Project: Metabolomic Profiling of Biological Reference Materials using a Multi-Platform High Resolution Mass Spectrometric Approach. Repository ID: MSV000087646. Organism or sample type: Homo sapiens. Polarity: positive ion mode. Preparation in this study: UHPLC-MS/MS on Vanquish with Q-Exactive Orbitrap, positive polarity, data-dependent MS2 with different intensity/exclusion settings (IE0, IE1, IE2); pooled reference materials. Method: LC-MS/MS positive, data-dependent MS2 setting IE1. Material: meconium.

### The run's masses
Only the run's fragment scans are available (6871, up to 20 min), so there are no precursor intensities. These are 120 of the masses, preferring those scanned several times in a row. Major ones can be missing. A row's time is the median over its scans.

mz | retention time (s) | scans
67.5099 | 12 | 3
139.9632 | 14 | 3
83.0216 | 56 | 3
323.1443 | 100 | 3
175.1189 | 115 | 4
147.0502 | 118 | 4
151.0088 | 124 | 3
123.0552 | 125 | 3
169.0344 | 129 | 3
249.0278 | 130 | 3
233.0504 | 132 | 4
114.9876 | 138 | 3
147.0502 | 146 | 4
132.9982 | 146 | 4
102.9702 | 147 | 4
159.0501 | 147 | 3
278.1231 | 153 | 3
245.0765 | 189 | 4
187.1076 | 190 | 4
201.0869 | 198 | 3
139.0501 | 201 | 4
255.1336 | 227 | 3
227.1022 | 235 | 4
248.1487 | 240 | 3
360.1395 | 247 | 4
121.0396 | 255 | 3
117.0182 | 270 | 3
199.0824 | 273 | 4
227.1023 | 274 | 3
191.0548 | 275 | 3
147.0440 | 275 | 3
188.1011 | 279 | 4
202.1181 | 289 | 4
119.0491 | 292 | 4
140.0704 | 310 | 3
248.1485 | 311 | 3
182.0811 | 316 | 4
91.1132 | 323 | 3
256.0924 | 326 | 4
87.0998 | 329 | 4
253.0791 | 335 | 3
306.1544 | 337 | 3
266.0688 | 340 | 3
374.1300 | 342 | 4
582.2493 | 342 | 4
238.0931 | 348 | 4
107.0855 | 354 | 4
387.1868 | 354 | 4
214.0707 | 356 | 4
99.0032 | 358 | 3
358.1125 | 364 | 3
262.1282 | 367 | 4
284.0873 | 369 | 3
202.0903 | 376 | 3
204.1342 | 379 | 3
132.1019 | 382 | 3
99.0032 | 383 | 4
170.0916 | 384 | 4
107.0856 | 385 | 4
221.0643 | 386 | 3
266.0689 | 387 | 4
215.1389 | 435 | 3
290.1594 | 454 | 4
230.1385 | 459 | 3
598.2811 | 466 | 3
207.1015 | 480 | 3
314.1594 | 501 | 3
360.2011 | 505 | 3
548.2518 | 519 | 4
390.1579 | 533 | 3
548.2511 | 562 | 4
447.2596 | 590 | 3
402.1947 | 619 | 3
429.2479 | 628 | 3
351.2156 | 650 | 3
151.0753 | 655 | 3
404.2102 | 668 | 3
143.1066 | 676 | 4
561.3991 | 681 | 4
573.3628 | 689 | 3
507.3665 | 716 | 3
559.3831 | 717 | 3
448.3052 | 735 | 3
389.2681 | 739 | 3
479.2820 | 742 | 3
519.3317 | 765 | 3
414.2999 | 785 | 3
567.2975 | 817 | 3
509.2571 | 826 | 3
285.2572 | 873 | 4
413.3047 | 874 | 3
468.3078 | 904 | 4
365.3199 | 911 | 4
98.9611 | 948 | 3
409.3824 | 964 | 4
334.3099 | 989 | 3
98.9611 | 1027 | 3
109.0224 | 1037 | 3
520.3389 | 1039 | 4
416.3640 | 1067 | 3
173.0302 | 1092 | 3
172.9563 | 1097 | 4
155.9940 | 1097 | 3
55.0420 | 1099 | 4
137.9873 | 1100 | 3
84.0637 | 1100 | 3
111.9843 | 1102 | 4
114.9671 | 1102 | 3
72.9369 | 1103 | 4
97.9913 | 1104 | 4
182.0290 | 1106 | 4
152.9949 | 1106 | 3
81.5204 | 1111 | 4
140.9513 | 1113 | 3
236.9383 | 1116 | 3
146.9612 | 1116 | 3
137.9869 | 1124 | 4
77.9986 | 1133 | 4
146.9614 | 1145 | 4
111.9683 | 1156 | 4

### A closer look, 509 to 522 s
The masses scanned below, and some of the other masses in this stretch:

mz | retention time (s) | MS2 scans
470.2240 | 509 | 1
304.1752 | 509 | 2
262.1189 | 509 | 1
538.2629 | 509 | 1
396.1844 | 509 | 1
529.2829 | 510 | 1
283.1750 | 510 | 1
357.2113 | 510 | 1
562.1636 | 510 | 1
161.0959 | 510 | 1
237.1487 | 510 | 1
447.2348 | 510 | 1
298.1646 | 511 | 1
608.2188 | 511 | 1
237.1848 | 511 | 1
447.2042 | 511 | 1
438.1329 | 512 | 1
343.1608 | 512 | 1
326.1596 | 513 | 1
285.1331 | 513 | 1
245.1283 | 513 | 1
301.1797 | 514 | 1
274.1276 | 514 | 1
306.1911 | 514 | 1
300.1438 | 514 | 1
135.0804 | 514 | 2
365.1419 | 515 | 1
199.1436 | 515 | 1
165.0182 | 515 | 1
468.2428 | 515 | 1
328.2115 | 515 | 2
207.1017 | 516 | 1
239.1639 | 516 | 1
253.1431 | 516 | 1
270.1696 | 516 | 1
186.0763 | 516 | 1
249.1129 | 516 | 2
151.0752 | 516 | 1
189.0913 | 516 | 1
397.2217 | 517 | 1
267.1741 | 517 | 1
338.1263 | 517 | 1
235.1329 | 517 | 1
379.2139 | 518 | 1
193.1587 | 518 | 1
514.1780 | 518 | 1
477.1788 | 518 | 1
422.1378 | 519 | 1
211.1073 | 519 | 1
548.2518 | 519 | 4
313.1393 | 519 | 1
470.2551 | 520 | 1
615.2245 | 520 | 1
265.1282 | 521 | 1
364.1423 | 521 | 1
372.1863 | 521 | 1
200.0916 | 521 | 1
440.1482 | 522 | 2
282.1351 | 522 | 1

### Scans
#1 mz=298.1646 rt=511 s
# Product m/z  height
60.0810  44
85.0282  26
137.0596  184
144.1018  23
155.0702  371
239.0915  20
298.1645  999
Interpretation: The ion is C15H24NO5+. Estimated probability 0.99.
Assigned peaks:
m/z 60.0810 C3H10N+
m/z 85.0282 C4H5O2+
m/z 137.0596 C8H9O2+
m/z 144.1018 C7H14NO2+
m/z 155.0702 C8H11O3+
m/z 239.0915 C12H15O5+ loss of C3H9N
m/z 298.1645 C15H24NO5+ precursor

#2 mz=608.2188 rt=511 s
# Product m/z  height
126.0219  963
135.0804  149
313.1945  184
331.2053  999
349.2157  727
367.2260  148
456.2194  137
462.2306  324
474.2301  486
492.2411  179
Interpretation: Ion C26H42NO11S2+, likely [M+H]+ of C26H41NO11S2; structure open. Estimated probability 0.93. Likely class: Steroids and steroid derivatives.
Assigned peaks:
m/z 126.0219 C2H8NO3S+
m/z 135.0804 C9H11O+
m/z 313.1945 C24H25+
m/z 331.2053 C24H27O+
m/z 349.2157 C24H29O2+
m/z 367.2260 C24H31O3+
m/z 462.2306 C25H36NO5S+

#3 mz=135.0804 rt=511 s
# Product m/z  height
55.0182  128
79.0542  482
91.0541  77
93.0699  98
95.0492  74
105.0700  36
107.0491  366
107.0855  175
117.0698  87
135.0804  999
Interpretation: The ion is C9H11O+. Estimated probability 1.00.
Assigned peaks:
m/z 55.0182 C3H3O+ loss of C6H8
m/z 79.0542 C6H7+ loss of C3H4O
m/z 91.0541 C7H7+ loss of C2H4O
m/z 93.0699 C7H9+ loss of C2H2O
m/z 95.0492 C6H7O+ loss of C3H4
m/z 105.0700 C8H9+ loss of CH2O
m/z 107.0491 C7H7O+ loss of C2H4
m/z 107.0855 C8H11+ loss of CO
m/z 117.0698 C9H9+ loss of H2O
m/z 135.0804 C9H11O+ precursor

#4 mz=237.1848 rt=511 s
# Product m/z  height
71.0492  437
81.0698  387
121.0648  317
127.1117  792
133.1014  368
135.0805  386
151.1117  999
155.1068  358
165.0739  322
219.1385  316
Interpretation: The ion is C15H25O2+. Estimated probability 1.00.
Assigned peaks:
m/z 71.0492 C4H7O+
m/z 81.0698 C6H9+
m/z 121.0648 C8H9O+
m/z 127.1117 C8H15O+
m/z 133.1014 C10H13+
m/z 135.0805 C9H11O+
m/z 151.1117 C10H15O+ loss of C5H10O
m/z 155.1068 C9H15O2+ loss of C6H10

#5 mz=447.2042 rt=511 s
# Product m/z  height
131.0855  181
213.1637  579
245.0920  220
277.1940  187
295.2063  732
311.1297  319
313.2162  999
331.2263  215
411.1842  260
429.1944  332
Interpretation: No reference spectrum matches. Ranked ion formulas (unconfirmed): C23H32N2O5P+, score 0.11. Precursor loses H2O to 429.1944, 2 H2O to 411.1842. Fragments with one fitting formula: 131.0855 C10H11+.

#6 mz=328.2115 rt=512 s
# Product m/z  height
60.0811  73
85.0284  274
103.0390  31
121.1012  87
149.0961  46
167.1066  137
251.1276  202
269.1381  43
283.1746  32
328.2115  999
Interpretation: [M+H]+ of CAR 10:2;O, C17H29NO5 (rule-based lipid annotation). Only the carbons, unsaturation and extra oxygens of the chain are known.
Assigned peaks:
m/z 60.0811 C3H10N+
m/z 85.0284 C4H5O2+
m/z 103.0390 C4H7O3+
m/z 121.1012 C9H13+
m/z 149.0961 C10H13O+
m/z 167.1066 C10H15O2+
m/z 251.1276 C14H19O4+
m/z 269.1381 C14H21O5+ loss of C3H9N
m/z 328.2115 C17H30NO5+ precursor

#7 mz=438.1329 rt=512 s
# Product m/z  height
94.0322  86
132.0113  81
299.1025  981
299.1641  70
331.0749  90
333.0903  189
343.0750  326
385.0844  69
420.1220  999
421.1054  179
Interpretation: Tentative composition C19H24N3O7S+. Estimated probability 0.82.
Assigned peaks:
m/z 94.0322 C2H8NOS+
m/z 132.0113 C4H6NO2S+
m/z 299.1025 C16H15N2O4+
m/z 331.0749 C16H15N2O4S+
m/z 333.0903 C16H17N2O4S+
m/z 343.0750 C17H15N2O4S+
m/z 385.0844 C19H17N2O5S+ loss of 2 H2O + NH3
m/z 420.1220 C19H22N3O6S+ loss of H2O
m/z 421.1054 C19H21N2O7S+ loss of NH3

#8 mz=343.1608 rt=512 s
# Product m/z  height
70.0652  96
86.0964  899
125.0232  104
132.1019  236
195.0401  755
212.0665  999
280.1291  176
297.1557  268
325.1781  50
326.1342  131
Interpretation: Ion C14H23N4O6+, likely [M+H]+ of C14H22N4O6; structure open. Estimated probability 0.97. Likely class: Carboxylic acids and derivatives.
Assigned peaks:
m/z 70.0652 C4H8N+
m/z 86.0964 C5H12N+
m/z 125.0232 C6H5O3+
m/z 132.1019 C6H14NO2+
m/z 195.0401 C8H7N2O4+
m/z 212.0665 C8H10N3O4+
m/z 280.1291 C13H18N3O4+ loss of CH5NO2
m/z 297.1557 C13H21N4O4+ loss of CH2O2
m/z 326.1342 C14H20N3O6+ loss of NH3

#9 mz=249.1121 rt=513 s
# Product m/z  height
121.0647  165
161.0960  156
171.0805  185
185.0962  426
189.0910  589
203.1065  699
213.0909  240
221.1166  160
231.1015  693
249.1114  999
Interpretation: Level 3: related to the [M+H-H2O]+ ion of artemisinin, CC1CCC2C(C)C(=O)OC3OC4(C)CCC1C32OO4, with -CH4 (-16.0313 Da). That gives C14H17O4+. The link is tentative.
Assigned peaks:
m/z 121.0647 C8H9O+
m/z 161.0960 C11H13O+ loss of C3H4O3
m/z 171.0805 C12H11O+ loss of C2H6O3
m/z 185.0962 C13H13O+ loss of CH2O2 + H2O
m/z 189.0910 C12H13O2+ loss of C2H4O2
m/z 203.1065 C13H15O2+ loss of CH2O2
m/z 213.0909 C14H13O2+ loss of 2 H2O
m/z 221.1166 C13H17O3+ loss of CO
m/z 231.1015 C14H15O3+ loss of H2O
m/z 249.1114 C14H17O4+ precursor

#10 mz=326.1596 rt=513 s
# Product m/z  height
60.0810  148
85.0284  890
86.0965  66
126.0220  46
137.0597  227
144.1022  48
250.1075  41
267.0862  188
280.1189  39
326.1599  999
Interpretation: Ion C16H24NO6+, likely [M+H]+ of C16H23NO6; structure open. Estimated probability 0.93.
Structure candidates for C16H23NO6 [M+H]+, most likely first:
COc1cc(CC(=O)OC(CC(=O)[O-])C[N+](C)(C)C)ccc1O (in silico) (0.15)
something else (0.85)
Assigned peaks:
m/z 60.0810 C3H10N+
m/z 85.0284 C4H5O2+
m/z 86.0965 C5H12N+
m/z 137.0597 C8H9O2+
m/z 144.1022 C7H14NO2+
m/z 250.1075 C13H16NO4+ loss of C3H8O2
m/z 267.0862 C13H15O6+ loss of C3H9N
m/z 280.1189 C14H18NO5+ loss of C2H6O
m/z 326.1599 C16H24NO6+ precursor

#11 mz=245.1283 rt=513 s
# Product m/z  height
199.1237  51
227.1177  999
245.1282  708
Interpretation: Ion C14H17N2O2+, likely [M+H]+ of C14H16N2O2; structure open. Estimated probability 0.72.
Assigned peaks:
m/z 199.1237 C13H15N2+ loss of CH2O2
m/z 227.1177 C14H15N2O+ loss of H2O
m/z 245.1282 C14H17N2O2+ precursor

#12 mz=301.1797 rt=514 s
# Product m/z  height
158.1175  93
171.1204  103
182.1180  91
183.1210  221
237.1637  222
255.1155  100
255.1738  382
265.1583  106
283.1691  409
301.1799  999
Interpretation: The ion is C19H25O3+. Estimated probability 1.00.
Assigned peaks:
m/z 237.1637 C18H21+ loss of CH2O2 + H2O
m/z 255.1738 C18H23O+ loss of CH2O2
m/z 265.1583 C19H21O+ loss of 2 H2O
m/z 283.1691 C19H23O2+ loss of H2O
m/z 301.1799 C19H25O3+ precursor

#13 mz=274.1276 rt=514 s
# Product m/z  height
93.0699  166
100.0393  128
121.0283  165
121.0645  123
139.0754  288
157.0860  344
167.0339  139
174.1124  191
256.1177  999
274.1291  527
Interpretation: Tentative composition C12H20NO6+. Estimated probability 0.63.
Assigned peaks:
m/z 93.0699 C7H9+
m/z 100.0393 C4H6NO2+
m/z 121.0283 C7H5O2+
m/z 121.0645 C8H9O+
m/z 139.0754 C8H11O2+
m/z 157.0860 C8H13O3+
m/z 174.1124 C8H16NO3+
m/z 256.1177 C12H18NO5+ loss of H2O
m/z 274.1291 C12H20NO6+ precursor

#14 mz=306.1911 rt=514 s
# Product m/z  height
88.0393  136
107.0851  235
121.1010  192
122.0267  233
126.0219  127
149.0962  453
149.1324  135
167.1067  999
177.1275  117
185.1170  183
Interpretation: Tentative composition C14H28NO6+. Another ion of the same compound would help confirm this. Estimated probability 0.67.
Assigned peaks:
m/z 88.0393 C3H6NO2+
m/z 107.0851 C8H11+
m/z 121.1010 C9H13+
m/z 149.0962 C10H13O+
m/z 149.1324 C11H17+
m/z 167.1067 C10H15O2+
m/z 177.1275 C12H17O+
m/z 185.1170 C10H17O3+

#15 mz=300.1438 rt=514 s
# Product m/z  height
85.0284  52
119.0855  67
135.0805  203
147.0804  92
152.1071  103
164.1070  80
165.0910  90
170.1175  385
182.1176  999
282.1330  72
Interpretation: The ion is C14H22NO6+. Estimated probability 0.99.
Assigned peaks:
m/z 85.0284 C4H5O2+
m/z 119.0855 C9H11+
m/z 135.0805 C9H11O+
m/z 147.0804 C10H11O+
m/z 152.1071 C9H14NO+
m/z 164.1070 C10H14NO+
m/z 165.0910 C10H13O2+
m/z 170.1175 C9H16NO2+
m/z 182.1176 C10H16NO2+
m/z 282.1330 C14H20NO5+ loss of H2O

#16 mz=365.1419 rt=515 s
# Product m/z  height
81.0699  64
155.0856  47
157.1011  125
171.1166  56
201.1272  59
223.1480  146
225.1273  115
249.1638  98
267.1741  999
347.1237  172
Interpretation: Appears at about the same time as scan 8, and together they fit one molecule, C14H22N4O6, as [M+H]+ there and [M+Na]+ here. The ion is then C14H22N4NaO6+.

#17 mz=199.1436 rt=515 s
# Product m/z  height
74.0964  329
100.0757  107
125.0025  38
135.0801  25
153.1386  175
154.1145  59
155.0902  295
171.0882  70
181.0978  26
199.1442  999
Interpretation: Tentative composition C10H19N2O2+. Estimated probability 0.59.
Assigned peaks:
m/z 74.0964 C4H12N+
m/z 100.0757 C5H10NO+ loss of C5H9NO
m/z 135.0801 C9H11O+
m/z 153.1386 C9H17N2+ loss of CH2O2
m/z 199.1442 C10H19N2O2+ precursor

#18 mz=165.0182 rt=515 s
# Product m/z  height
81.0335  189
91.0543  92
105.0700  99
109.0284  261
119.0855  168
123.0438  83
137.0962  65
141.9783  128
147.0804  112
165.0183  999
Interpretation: The ion is C8H5O4+.

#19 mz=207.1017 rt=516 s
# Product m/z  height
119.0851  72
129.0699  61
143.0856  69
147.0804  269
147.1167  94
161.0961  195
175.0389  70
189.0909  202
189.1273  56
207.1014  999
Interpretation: The ion is C12H15O3+. Estimated probability 1.00.
Assigned peaks:
m/z 119.0851 C9H11+ loss of C3H4O3
m/z 129.0699 C10H9+ loss of C2H6O3
m/z 143.0856 C11H11+ loss of CH2O2 + H2O
m/z 147.0804 C10H11O+ loss of C2H4O2
m/z 161.0961 C11H13O+ loss of CH2O2
m/z 189.0909 C12H13O2+ loss of H2O
m/z 207.1014 C12H15O3+ precursor

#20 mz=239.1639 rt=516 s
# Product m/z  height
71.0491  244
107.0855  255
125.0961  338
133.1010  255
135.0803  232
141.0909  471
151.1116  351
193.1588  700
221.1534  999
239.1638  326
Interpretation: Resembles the [M+H-H2O]+ spectrum of 2-(7-hydroxy-6-methyloctyl)-2H-furan-5-one (CC(O)C(C)CCCCCC1C=CC(=O)O1, m/z 209.1536); the precursor differs by +CH2O. Ion formula C14H23O3+. The scaffold is a hypothesis.
Assigned peaks:
m/z 107.0855 C8H11+
m/z 125.0961 C8H13O+
m/z 133.1010 C10H13+
m/z 135.0803 C9H11O+
m/z 141.0909 C8H13O2+ loss of C6H10O
m/z 151.1116 C10H15O+ loss of C4H8O2
m/z 193.1588 C13H21O+ loss of CH2O2
m/z 221.1534 C14H21O2+ loss of H2O
m/z 239.1638 C14H23O3+ precursor

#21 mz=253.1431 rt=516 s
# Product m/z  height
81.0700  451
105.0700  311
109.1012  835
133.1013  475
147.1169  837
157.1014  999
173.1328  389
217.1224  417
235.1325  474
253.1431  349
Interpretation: Ion C14H21O4+, likely [M+H]+ of C14H20O4; structure open. Estimated probability 0.92.
Assigned peaks:
m/z 81.0700 C6H9+
m/z 105.0700 C8H9+
m/z 109.1012 C8H13+
m/z 133.1013 C10H13+
m/z 147.1169 C11H15+
m/z 157.1014 C12H13+
m/z 173.1328 C13H17+ loss of CH4O4
m/z 217.1224 C14H17O2+ loss of 2 H2O
m/z 235.1325 C14H19O3+ loss of H2O
m/z 253.1431 C14H21O4+ precursor

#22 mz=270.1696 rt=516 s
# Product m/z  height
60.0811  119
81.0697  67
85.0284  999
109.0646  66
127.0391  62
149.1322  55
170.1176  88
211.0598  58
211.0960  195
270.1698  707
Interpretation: Level 3: CAR 7:2 | C14H23NO4 | [M+H]+. Double-bond position and branching are not determined.
Assigned peaks:
m/z 60.0811 C3H10N+
m/z 81.0697 C6H9+
m/z 85.0284 C4H5O2+
m/z 109.0646 C7H9O+
m/z 127.0391 C6H7O3+
m/z 149.1322 C11H17+
m/z 170.1176 C9H16NO2+
m/z 211.0960 C11H15O4+ loss of C3H9N
m/z 270.1698 C14H24NO4+ precursor

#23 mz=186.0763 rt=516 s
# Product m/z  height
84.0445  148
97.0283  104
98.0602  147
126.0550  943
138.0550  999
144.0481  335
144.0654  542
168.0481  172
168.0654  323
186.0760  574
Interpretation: The ion is C8H12NO4+. Estimated probability 1.00. Likely class: Organooxygen compounds.
Assigned peaks:
m/z 84.0445 C4H6NO+
m/z 97.0283 C5H5O2+ loss of C3H7NO2
m/z 98.0602 C5H8NO+ loss of C3H4O3
m/z 126.0550 C6H8NO2+ loss of C2H4O2
m/z 138.0550 C7H8NO2+ loss of CH4O2
m/z 144.0654 C6H10NO3+ loss of C2H2O
m/z 168.0654 C8H10NO3+ loss of H2O
m/z 186.0760 C8H12NO4+ precursor

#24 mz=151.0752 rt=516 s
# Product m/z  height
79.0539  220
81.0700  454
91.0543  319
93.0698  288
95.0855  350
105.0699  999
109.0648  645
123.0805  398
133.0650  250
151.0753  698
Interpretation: The ion is C9H11O2+. Estimated probability 1.00.
Assigned peaks:
m/z 79.0539 C6H7+ loss of C3H4O2
m/z 81.0700 C6H9+ loss of C3H2O2
m/z 91.0543 C7H7+ loss of C2H4O2
m/z 93.0698 C7H9+ loss of C2H2O2
m/z 95.0855 C7H11+ loss of C2O2
m/z 105.0699 C8H9+ loss of CH2O2
m/z 109.0648 C7H9O+ loss of C2H2O
m/z 123.0805 C8H11O+ loss of CO
m/z 133.0650 C9H9O+ loss of H2O
m/z 151.0753 C9H11O2+ precursor

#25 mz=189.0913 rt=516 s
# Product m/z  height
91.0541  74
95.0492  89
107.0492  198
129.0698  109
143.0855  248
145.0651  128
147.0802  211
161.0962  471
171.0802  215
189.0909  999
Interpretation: The ion is C12H13O2+. Estimated probability 1.00.
Assigned peaks:
m/z 91.0541 C7H7+ loss of C5H6O2
m/z 95.0492 C6H7O+ loss of C6H6O
m/z 107.0492 C7H7O+ loss of C5H6O
m/z 129.0698 C10H9+ loss of C2H4O2
m/z 143.0855 C11H11+ loss of CH2O2
m/z 145.0651 C10H9O+ loss of C2H4O
m/z 147.0802 C10H11O+ loss of C2H2O
m/z 161.0962 C11H13O+ loss of CO
m/z 171.0802 C12H11O+ loss of H2O
m/z 189.0909 C12H13O2+ precursor

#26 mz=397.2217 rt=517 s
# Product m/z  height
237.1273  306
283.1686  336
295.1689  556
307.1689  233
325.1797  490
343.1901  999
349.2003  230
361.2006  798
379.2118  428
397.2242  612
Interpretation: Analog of 6-beta-Hydroxycortisol (CC12CCC(=O)C=C1C(O)CC1C2C(O)CC2(C)C1CCC2(O)C(=O)CO); mass difference +18.0106, +H2O. Ion formula C21H33O7+. Treat the relationship as a lead only.
Assigned peaks:
m/z 283.1686 C19H23O2+
m/z 295.1689 C20H23O2+
m/z 307.1689 C21H23O2+
m/z 325.1797 C21H25O3+
m/z 343.1901 C21H27O4+ loss of 3 H2O
m/z 349.2003 C20H29O5+ loss of CH4O2
m/z 361.2006 C21H29O5+ loss of 2 H2O
m/z 379.2118 C21H31O6+ loss of H2O
m/z 397.2242 C21H33O7+ precursor

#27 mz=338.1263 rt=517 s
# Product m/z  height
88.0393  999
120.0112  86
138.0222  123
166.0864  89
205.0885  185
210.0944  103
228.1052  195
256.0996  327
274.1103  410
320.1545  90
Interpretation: Tentative composition C13H24NO7S+. Another ion of the same compound would help confirm this. Estimated probability 0.68.
Assigned peaks:
m/z 88.0393 C3H6NO2+
m/z 120.0112 C3H6NO2S+
m/z 138.0222 C3H8NO3S+
m/z 166.0864 C9H12NO2+
m/z 205.0885 C9H17O3S+
m/z 210.0944 C11H16NOS+
m/z 228.1052 C11H18NO2S+
m/z 256.0996 C12H18NO3S+
m/z 274.1103 C12H20NO4S+ loss of CH2O2 + H2O

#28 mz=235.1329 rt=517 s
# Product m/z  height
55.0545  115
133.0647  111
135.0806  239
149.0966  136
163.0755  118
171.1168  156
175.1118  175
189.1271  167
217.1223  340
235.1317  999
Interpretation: Comes out with scan 21, and the two masses fit one molecule, C14H20O4, as [M+H]+ there and [M+H-H2O]+ here. The ion is then C14H19O3+.
Assigned peaks:
m/z 55.0545 C4H7+
m/z 133.0647 C9H9O+
m/z 135.0806 C9H11O+
m/z 149.0966 C10H13O+ loss of C4H6O2
m/z 163.0755 C10H11O2+ loss of C4H8O
m/z 171.1168 C13H15+ loss of CH2O2 + H2O
m/z 175.1118 C12H15O+ loss of C2H4O2
m/z 189.1271 C13H17O+ loss of CH2O2
m/z 217.1223 C14H17O2+ loss of H2O
m/z 235.1317 C14H19O3+ precursor

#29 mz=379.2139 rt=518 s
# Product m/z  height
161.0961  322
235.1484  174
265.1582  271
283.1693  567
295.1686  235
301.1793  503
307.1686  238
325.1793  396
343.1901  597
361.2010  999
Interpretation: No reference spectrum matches. No confident formula.

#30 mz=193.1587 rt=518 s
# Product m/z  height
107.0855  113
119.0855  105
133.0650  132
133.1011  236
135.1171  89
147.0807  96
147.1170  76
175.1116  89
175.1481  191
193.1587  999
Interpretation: The ion is C13H21O+. Estimated probability 1.00.
Assigned peaks:
m/z 107.0855 C8H11+ loss of C5H10O
m/z 119.0855 C9H11+ loss of C4H10O
m/z 133.1011 C10H13+ loss of C3H8O
m/z 135.1171 C10H15+ loss of C3H6O
m/z 147.1170 C11H15+ loss of C2H6O
m/z 175.1481 C13H19+ loss of H2O
m/z 193.1587 C13H21O+ precursor

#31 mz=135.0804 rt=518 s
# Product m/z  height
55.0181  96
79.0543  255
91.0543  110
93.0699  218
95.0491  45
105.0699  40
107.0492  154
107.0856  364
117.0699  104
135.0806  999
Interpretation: The ion is C9H11O+. Estimated probability 1.00.
Assigned peaks:
m/z 55.0181 C3H3O+ loss of C6H8
m/z 79.0543 C6H7+ loss of C3H4O
m/z 91.0543 C7H7+ loss of C2H4O
m/z 93.0699 C7H9+ loss of C2H2O
m/z 95.0491 C6H7O+ loss of C3H4
m/z 105.0699 C8H9+ loss of CH2O
m/z 107.0492 C7H7O+ loss of C2H4
m/z 107.0856 C8H11+ loss of CO
m/z 117.0699 C9H9+ loss of H2O
m/z 135.0806 C9H11O+ precursor

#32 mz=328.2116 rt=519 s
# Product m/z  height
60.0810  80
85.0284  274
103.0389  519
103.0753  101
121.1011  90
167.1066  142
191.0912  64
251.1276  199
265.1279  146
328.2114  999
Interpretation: CAR 10:2;O, C17H29NO5, [M+H]+; acylcarnitine by its class-specific fragments.
Assigned peaks:
m/z 60.0810 C3H10N+
m/z 85.0284 C4H5O2+
m/z 103.0389 C4H7O3+
m/z 103.0753 C5H11O2+
m/z 121.1011 C9H13+
m/z 167.1066 C10H15O2+
m/z 191.0912 C8H15O5+
m/z 251.1276 C14H19O4+
m/z 328.2114 C17H30NO5+ precursor

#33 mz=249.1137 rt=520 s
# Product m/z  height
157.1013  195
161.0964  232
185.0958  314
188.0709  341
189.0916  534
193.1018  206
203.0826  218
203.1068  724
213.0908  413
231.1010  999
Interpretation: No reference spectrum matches. No confident formula. Precursor loses C2H4O2 to 189.0916. Fragments with one fitting formula: 157.1013 C12H13+.

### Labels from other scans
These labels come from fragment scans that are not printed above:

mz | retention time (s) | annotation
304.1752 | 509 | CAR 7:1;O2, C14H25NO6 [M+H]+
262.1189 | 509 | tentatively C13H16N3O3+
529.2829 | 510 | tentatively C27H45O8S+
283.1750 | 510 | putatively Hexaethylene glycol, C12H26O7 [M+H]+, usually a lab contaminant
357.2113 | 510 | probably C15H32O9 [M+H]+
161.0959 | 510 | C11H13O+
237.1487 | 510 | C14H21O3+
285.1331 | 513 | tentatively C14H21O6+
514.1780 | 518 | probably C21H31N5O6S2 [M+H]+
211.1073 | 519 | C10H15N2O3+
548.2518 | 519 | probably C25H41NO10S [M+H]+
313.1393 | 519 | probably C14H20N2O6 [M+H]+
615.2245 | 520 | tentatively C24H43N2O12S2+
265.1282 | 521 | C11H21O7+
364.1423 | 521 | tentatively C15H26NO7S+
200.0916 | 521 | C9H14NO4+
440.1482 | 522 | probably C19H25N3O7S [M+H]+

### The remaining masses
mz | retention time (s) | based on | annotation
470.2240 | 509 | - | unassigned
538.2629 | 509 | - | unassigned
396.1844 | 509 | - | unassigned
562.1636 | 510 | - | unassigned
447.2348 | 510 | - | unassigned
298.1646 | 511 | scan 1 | C15H24NO5+
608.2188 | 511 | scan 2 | probably C26H41NO11S2 [M+H]+
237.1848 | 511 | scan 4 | C15H25O2+
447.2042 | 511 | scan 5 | unassigned
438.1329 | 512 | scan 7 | tentatively C19H24N3O7S+
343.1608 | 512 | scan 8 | probably C14H22N4O6 [M+H]+
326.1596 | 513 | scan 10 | probably C16H23NO6 [M+H]+
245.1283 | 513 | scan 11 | probably C14H16N2O2 [M+H]+
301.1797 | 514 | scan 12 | C19H25O3+
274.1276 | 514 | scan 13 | tentatively C12H20NO6+
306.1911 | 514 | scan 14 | tentatively C14H28NO6+
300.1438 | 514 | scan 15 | C14H22NO6+
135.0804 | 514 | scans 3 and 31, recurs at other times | C9H11O+ (perhaps background, or a peak's tail)
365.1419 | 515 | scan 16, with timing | probably [M+Na]+ of the molecule that gives 343.1608 (C14H22N4O6)
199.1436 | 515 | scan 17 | tentatively C10H19N2O2+
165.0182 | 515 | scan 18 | probably C8H5O4+
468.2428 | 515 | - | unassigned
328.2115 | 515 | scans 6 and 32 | CAR 10:2;O, C17H29NO5 [M+H]+
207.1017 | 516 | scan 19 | C12H15O3+
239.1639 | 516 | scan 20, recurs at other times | C14H23O3+ (perhaps background, or a peak's tail)
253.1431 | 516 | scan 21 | probably C14H20O4 [M+H]+
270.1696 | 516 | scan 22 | CAR 7:2, C14H23NO4 [M+H]+
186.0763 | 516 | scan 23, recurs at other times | C8H12NO4+ (perhaps background, or a peak's tail)
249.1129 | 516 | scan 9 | C14H17O4+
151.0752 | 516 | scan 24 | C9H11O2+
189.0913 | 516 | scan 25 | C12H13O2+
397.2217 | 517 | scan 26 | C21H33O7+
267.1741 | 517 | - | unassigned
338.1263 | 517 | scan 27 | tentatively C13H24NO7S+
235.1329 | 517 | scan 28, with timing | probably [M+H-H2O]+ of the molecule that gives 253.1431 (C14H20O4)
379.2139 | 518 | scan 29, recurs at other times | unassigned (perhaps background, or a peak's tail)
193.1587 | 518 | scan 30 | C13H21O+
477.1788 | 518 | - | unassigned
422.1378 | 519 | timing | probably [M+H-H2O]+ of the molecule that gives 440.1482 (C19H25N3O7S)
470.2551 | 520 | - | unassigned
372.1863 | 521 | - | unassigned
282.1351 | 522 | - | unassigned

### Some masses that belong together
- At 512 s, 2 masses probably come from one molecule, C14H22N4O6: 343.1608 [M+H]+ and 365.1419 [M+Na]+.
- At 516 s, 2 masses probably come from one molecule, C14H20O4: 253.1431 [M+H]+ and 235.1329 [M+H-H2O]+.
- At 522 s, 2 masses probably come from one molecule, C19H25N3O7S: 440.1482 [M+H]+ and 422.1378 [M+H-H2O]+.